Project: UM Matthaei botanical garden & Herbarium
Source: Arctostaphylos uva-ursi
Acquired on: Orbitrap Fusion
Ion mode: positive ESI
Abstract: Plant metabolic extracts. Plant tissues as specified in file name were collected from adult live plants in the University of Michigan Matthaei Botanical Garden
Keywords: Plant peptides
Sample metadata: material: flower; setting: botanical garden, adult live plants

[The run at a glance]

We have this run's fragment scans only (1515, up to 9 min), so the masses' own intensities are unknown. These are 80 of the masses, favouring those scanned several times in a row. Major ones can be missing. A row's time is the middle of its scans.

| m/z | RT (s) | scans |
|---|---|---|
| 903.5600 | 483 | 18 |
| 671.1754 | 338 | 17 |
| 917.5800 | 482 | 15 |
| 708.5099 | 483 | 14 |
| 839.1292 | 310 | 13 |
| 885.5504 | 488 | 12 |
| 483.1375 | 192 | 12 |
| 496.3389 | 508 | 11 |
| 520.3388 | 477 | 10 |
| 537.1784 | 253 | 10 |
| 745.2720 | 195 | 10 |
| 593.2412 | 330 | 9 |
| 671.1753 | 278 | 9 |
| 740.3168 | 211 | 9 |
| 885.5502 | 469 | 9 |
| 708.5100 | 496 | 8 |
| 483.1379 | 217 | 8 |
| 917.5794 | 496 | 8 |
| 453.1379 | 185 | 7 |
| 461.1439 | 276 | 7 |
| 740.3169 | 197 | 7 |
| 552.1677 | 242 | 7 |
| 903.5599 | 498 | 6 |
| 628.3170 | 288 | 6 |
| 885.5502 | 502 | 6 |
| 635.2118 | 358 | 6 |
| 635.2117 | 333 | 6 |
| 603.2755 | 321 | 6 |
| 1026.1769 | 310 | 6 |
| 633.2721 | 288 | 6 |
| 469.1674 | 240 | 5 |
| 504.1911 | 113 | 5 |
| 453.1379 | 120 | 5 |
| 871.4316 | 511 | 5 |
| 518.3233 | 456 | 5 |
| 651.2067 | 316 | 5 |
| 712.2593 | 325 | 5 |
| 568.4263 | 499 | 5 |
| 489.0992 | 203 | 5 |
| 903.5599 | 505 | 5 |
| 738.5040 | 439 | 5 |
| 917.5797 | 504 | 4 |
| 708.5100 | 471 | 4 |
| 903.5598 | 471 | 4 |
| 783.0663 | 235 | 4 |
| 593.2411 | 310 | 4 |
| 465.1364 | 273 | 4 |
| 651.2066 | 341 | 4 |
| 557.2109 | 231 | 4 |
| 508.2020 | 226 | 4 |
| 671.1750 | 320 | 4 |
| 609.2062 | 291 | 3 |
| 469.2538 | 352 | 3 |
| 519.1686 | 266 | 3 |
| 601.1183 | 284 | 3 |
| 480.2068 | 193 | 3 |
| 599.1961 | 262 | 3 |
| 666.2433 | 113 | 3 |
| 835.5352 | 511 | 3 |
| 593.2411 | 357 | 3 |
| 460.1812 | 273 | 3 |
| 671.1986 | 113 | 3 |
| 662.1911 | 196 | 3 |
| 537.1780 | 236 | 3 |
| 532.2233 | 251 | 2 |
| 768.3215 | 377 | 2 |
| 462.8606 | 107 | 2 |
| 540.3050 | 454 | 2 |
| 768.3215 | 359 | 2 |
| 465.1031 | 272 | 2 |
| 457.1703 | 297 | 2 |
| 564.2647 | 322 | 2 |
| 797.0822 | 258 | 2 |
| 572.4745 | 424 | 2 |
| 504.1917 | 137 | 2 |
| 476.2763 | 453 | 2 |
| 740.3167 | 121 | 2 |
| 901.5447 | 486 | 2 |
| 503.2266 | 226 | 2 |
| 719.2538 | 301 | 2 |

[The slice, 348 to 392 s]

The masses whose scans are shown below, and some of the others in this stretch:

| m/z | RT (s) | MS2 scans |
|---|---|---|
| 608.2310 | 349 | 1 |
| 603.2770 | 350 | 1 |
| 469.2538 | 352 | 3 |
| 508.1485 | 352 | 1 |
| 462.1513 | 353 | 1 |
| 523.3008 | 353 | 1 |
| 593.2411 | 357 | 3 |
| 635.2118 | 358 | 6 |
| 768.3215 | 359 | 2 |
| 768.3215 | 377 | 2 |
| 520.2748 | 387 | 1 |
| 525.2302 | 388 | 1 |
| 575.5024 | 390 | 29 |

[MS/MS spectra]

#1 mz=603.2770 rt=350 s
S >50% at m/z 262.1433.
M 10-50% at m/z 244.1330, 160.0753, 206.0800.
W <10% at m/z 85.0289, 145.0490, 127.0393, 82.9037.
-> Tentative composition C30H44NaO11+. This ion alone may not settle the call.

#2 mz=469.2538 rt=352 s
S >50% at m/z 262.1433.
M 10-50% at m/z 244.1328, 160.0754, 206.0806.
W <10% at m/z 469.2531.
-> Ranked ion formulas (unconfirmed): C23H37N2O8+ 0.45. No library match.

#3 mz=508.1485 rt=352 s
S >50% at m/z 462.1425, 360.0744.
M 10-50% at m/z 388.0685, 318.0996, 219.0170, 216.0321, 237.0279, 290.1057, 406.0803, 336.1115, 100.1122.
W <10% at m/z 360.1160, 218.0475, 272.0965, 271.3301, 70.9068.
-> Losses from the precursor: CH2O2 to 462.1425. Low-mass fragments fit 100.1122 C6H14N+. Formula: undetermined. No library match.

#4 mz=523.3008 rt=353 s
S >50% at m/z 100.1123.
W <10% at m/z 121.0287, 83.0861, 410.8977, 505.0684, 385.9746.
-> Low-mass fragments fit 100.1123 C6H14N+, 83.0861 C6H11+. Ranked ion formulas (unconfirmed): C27H43N2O8+ 0.14. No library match.

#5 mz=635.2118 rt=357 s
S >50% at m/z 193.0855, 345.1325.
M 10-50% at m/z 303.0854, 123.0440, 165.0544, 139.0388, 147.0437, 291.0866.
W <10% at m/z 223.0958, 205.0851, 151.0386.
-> Likely formula C34H34O12 ([M+H]+, ion C34H35O12+). Class: Flavonoids.
Peak assignments:
123.0440 C7H7O2+
139.0388 C7H7O3+
147.0437 C9H7O2+
151.0386 C8H7O3+
165.0544 C9H9O3+
193.0855 C11H13O3+
205.0851 C12H13O3+
223.0958 C12H15O4+
291.0866 C15H15O6+
303.0854 C16H15O6+
345.1325 C19H21O6+

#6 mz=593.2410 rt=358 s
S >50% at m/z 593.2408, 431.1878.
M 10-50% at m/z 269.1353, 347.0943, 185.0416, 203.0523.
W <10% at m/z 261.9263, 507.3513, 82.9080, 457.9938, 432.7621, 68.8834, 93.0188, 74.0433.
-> Likely formula C24H42O15 ([M+Na]+, ion C24H42NaO15+).
Peak assignments:
93.0188 C2H5O4+
185.0416 C6H10NaO5+
203.0523 C6H12NaO6+
269.1353 C12H22NaO5+
347.0943 C12H20NaO10+
431.1878 C18H32NaO10+ loss of C6H10O5
593.2408 precursor

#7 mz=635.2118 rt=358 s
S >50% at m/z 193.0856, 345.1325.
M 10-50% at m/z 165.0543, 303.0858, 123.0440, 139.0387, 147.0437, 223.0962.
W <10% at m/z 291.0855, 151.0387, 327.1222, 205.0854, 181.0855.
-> Likely formula C34H34O12 ([M+H]+, ion C34H35O12+).
Peak assignments:
123.0440 C7H7O2+
139.0387 C7H7O3+
147.0437 C9H7O2+
151.0387 C8H7O3+
165.0543 C9H9O3+
181.0855 C10H13O3+
193.0856 C11H13O3+
205.0854 C12H13O3+
223.0962 C12H15O4+
291.0855 C15H15O6+
303.0858 C16H15O6+
327.1222 C19H19O5+
345.1325 C19H21O6+

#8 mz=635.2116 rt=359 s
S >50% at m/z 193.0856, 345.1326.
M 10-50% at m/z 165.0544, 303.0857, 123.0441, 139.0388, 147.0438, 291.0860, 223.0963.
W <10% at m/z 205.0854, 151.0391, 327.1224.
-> Likely formula C34H34O12 ([M+H]+, ion C34H35O12+). Class: Flavonoids.
Peak assignments:
123.0441 C7H7O2+
139.0388 C7H7O3+
147.0438 C9H7O2+
151.0391 C8H7O3+
165.0544 C9H9O3+
193.0856 C11H13O3+
205.0854 C12H13O3+
223.0963 C12H15O4+
291.0860 C15H15O6+
303.0857 C16H15O6+
327.1224 C19H19O5+
345.1326 C19H21O6+

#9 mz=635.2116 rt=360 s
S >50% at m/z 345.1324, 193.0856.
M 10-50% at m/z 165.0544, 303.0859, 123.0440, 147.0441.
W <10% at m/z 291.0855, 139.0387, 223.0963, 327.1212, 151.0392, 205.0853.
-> Likely formula C34H34O12 ([M+H]+, ion C34H35O12+).
Peak assignments:
123.0440 C7H7O2+
139.0387 C7H7O3+
147.0441 C9H7O2+
151.0392 C8H7O3+
165.0544 C9H9O3+
193.0856 C11H13O3+
205.0853 C12H13O3+
223.0963 C12H15O4+
291.0855 C15H15O6+
303.0859 C16H15O6+
345.1324 C19H21O6+

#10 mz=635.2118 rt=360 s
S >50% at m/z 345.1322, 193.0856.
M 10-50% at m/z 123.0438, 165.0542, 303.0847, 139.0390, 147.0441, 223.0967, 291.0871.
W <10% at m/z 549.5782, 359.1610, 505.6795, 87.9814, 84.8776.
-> Likely formula C34H34O12 ([M+H]+, ion C34H35O12+). Class: Flavonoids.
Peak assignments:
123.0438 C7H7O2+
139.0390 C7H7O3+
147.0441 C9H7O2+
165.0542 C9H9O3+
193.0856 C11H13O3+
223.0967 C12H15O4+
291.0871 C15H15O6+
345.1322 C19H21O6+

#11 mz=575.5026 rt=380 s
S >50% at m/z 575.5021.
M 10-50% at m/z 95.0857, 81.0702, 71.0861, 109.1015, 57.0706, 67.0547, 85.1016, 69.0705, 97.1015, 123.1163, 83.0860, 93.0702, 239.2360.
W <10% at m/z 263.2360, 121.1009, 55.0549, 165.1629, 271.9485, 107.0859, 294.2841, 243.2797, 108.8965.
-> Likely formula C37H68O5 ([M+H-H2O]+, ion C37H67O4+).
Peak assignments:
55.0549 C4H7+
57.0706 C4H9+
67.0547 C5H7+
69.0705 C5H9+
71.0861 C5H11+
81.0702 C6H9+
83.0860 C6H11+
85.1016 C6H13+
93.0702 C7H9+
95.0857 C7H11+
97.1015 C7H13+
107.0859 C8H11+
109.1015 C8H13+
121.1009 C9H13+
123.1163 C9H15+
165.1629 C12H21+
239.2360 C16H31O+
263.2360 C18H31O+
575.5021 precursor

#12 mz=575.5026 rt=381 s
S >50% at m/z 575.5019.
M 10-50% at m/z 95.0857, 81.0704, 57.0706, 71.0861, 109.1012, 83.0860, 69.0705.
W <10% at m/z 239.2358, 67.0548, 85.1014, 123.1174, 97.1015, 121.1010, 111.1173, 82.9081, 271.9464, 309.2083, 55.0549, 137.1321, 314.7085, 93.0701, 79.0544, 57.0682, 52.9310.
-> Likely formula C37H68O5 ([M+H-H2O]+, ion C37H67O4+).
Peak assignments:
55.0549 C4H7+
57.0706 C4H9+
67.0548 C5H7+
69.0705 C5H9+
71.0861 C5H11+
79.0544 C6H7+
81.0704 C6H9+
83.0860 C6H11+
85.1014 C6H13+
93.0701 C7H9+
95.0857 C7H11+
97.1015 C7H13+
109.1012 C8H13+
111.1173 C8H15+
121.1010 C9H13+
123.1174 C9H15+
137.1321 C10H17+
575.5019 precursor

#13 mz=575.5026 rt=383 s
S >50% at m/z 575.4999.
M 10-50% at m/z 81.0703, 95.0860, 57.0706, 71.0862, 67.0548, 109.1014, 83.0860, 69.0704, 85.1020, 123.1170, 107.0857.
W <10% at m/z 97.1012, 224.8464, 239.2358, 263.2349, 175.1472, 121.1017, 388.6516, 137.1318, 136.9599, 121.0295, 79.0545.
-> Formula only (level 4): ion C37H67O4+; adduct uncertain.
Peak assignments:
57.0706 C4H9+
67.0548 C5H7+
69.0704 C5H9+
71.0862 C5H11+
79.0545 C6H7+
81.0703 C6H9+
83.0860 C6H11+
85.1020 C6H13+
95.0860 C7H11+
97.1012 C7H13+
107.0857 C8H11+
109.1014 C8H13+
121.1017 C9H13+
123.1170 C9H15+
137.1318 C10H17+
575.4999 precursor

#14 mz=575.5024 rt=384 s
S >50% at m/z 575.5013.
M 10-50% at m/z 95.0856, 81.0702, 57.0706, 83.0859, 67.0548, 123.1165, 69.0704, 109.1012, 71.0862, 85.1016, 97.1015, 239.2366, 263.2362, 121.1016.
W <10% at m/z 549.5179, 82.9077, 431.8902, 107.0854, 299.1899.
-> Likely formula C37H68O5 ([M+H-H2O]+, ion C37H67O4+).
Peak assignments:
57.0706 C4H9+
67.0548 C5H7+
69.0704 C5H9+
71.0862 C5H11+
81.0702 C6H9+
83.0859 C6H11+
85.1016 C6H13+
95.0856 C7H11+
97.1015 C7H13+
107.0854 C8H11+
109.1012 C8H13+
121.1016 C9H13+
123.1165 C9H15+
239.2366 C16H31O+
263.2362 C18H31O+
575.5013 precursor

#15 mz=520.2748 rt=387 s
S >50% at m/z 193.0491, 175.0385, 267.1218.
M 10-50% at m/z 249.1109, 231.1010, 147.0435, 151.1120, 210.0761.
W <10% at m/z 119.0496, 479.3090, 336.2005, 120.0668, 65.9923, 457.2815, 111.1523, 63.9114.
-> Tentative composition C24H42NO11+. A better scan would help confirm this.
Peak assignments:
119.0496 C8H7O+
147.0435 C9H7O2+
151.1120 C10H15O+
175.0385 C10H7O3+
193.0491 C10H9O4+
210.0761 C10H12NO4+
231.1010 C14H15O3+
267.1218 C14H19O5+
336.2005 C15H30NO7+ loss of C9H12O4

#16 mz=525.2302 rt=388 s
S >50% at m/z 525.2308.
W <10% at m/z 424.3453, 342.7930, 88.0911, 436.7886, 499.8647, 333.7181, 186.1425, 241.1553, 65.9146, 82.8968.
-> Tentative composition C24H38NaO11+. This ion alone may not settle the call.

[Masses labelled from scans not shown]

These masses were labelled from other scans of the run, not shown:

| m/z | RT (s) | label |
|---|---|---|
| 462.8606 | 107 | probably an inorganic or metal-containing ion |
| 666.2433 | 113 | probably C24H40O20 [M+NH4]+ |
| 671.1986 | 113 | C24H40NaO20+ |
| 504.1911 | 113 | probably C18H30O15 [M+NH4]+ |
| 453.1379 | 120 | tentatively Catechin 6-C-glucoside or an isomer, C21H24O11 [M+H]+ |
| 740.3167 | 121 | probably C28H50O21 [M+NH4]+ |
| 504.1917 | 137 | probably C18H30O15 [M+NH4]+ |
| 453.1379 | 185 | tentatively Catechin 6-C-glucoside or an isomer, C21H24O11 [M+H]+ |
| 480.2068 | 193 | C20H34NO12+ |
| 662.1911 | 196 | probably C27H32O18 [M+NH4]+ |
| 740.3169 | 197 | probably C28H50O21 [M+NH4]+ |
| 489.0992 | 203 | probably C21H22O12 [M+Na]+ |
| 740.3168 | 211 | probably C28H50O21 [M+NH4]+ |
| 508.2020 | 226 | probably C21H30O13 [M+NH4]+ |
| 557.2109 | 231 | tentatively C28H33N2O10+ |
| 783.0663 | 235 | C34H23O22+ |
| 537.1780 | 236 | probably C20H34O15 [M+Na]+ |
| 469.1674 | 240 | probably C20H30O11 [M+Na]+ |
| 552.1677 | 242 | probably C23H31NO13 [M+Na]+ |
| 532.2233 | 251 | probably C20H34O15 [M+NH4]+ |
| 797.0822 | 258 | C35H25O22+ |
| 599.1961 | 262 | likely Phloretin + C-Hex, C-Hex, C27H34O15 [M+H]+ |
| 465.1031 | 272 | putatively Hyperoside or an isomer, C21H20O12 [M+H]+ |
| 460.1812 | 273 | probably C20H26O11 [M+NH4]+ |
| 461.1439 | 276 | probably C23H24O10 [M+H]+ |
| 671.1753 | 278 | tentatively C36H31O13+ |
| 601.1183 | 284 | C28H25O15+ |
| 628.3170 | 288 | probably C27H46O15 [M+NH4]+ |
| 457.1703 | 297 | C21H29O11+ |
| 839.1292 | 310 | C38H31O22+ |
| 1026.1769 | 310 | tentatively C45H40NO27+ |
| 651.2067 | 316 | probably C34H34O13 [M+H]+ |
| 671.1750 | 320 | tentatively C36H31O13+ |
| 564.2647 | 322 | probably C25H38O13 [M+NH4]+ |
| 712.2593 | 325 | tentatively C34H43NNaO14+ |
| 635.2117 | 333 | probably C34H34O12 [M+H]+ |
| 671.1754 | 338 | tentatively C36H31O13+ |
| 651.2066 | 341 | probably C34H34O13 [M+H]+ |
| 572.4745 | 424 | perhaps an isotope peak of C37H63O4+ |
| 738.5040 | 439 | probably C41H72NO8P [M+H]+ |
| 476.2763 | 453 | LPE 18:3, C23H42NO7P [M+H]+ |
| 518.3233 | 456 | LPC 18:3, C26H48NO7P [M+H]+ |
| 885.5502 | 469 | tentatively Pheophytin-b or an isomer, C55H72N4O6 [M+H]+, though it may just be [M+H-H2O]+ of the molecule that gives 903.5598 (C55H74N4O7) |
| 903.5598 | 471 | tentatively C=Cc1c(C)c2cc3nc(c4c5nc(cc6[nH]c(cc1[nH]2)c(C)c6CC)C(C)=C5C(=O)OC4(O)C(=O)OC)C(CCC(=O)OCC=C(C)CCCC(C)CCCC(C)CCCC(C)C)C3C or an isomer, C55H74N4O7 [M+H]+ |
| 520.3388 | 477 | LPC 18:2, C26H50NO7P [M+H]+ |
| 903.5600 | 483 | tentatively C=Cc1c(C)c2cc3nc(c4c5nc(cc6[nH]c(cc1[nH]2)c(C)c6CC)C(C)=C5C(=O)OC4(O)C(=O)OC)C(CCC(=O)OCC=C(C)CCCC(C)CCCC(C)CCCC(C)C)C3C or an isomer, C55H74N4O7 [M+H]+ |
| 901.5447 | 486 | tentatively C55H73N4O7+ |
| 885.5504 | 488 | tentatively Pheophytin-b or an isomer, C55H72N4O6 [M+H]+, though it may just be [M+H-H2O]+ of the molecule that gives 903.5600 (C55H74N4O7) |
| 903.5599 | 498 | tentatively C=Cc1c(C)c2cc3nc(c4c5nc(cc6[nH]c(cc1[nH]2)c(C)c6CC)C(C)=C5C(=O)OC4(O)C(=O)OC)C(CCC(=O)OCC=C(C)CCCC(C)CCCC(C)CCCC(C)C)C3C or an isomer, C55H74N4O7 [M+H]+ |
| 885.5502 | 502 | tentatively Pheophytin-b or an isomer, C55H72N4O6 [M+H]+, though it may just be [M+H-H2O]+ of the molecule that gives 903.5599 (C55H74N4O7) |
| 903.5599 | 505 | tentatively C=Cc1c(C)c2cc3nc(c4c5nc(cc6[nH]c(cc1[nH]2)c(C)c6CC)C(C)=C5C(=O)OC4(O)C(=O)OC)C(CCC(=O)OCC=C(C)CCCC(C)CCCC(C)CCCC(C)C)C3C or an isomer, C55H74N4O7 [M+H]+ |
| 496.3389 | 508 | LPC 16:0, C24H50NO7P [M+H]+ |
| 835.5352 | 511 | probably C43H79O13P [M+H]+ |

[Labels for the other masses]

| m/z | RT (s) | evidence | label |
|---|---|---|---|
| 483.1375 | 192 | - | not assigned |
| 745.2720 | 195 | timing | probably [M+Na]+ of the molecule that gives 740.3169 (C28H50O21) |
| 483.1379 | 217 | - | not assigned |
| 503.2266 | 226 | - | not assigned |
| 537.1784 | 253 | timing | probably [M+Na]+ of the molecule that gives 532.2233 (C20H34O15) |
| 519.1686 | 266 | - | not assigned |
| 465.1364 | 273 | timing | probably [M+Na]+ of the molecule that gives 460.1812 (C20H26O11) |
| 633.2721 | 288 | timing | probably [M+Na]+ of the molecule that gives 628.3170 (C27H46O15) |
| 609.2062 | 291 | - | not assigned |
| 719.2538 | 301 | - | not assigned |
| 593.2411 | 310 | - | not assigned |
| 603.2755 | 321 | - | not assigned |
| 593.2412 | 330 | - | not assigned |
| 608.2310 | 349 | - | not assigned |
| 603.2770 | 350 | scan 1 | tentatively C30H44NaO11+ |
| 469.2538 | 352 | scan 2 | not assigned |
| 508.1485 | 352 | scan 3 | not assigned |
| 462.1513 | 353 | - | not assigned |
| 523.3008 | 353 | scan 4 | not assigned |
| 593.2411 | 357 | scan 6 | probably C24H42O15 [M+Na]+ |
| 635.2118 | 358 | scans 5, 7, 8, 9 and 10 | probably C34H34O12 [M+H]+ |
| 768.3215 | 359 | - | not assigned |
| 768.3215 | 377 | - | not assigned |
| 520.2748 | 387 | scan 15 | tentatively C24H42NO11+ |
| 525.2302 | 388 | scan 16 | tentatively C24H38NaO11+ |
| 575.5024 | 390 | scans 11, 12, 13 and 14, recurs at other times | probably C37H68O5 [M+H-H2O]+ (perhaps background, or a peak's tail) |
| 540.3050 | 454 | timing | probably [M+Na]+ of the molecule that gives 518.3233 (LPC 18:3) |
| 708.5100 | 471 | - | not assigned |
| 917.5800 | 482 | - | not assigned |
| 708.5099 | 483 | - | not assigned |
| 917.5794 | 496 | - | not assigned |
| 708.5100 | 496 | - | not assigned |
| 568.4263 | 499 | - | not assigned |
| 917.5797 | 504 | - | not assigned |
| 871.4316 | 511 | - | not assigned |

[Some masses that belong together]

- At 197 s, 2 masses probably come from one molecule, C28H50O21: 740.3169 [M+NH4]+ and 745.2720 [M+Na]+.
- At 251 s, 2 masses probably come from one molecule, C20H34O15: 532.2233 [M+NH4]+ and 537.1784 [M+Na]+.
- At 273 s, 2 masses probably come from one molecule, C20H26O11: 460.1812 [M+NH4]+ and 465.1364 [M+Na]+.
- At 288 s, 2 masses probably come from one molecule, C27H46O15: 628.3170 [M+NH4]+ and 633.2721 [M+Na]+.
- At 456 s, 2 masses probably come from one molecule, LPC 18:3 (C26H48NO7P): 518.3233 [M+H]+ and 540.3050 [M+Na]+.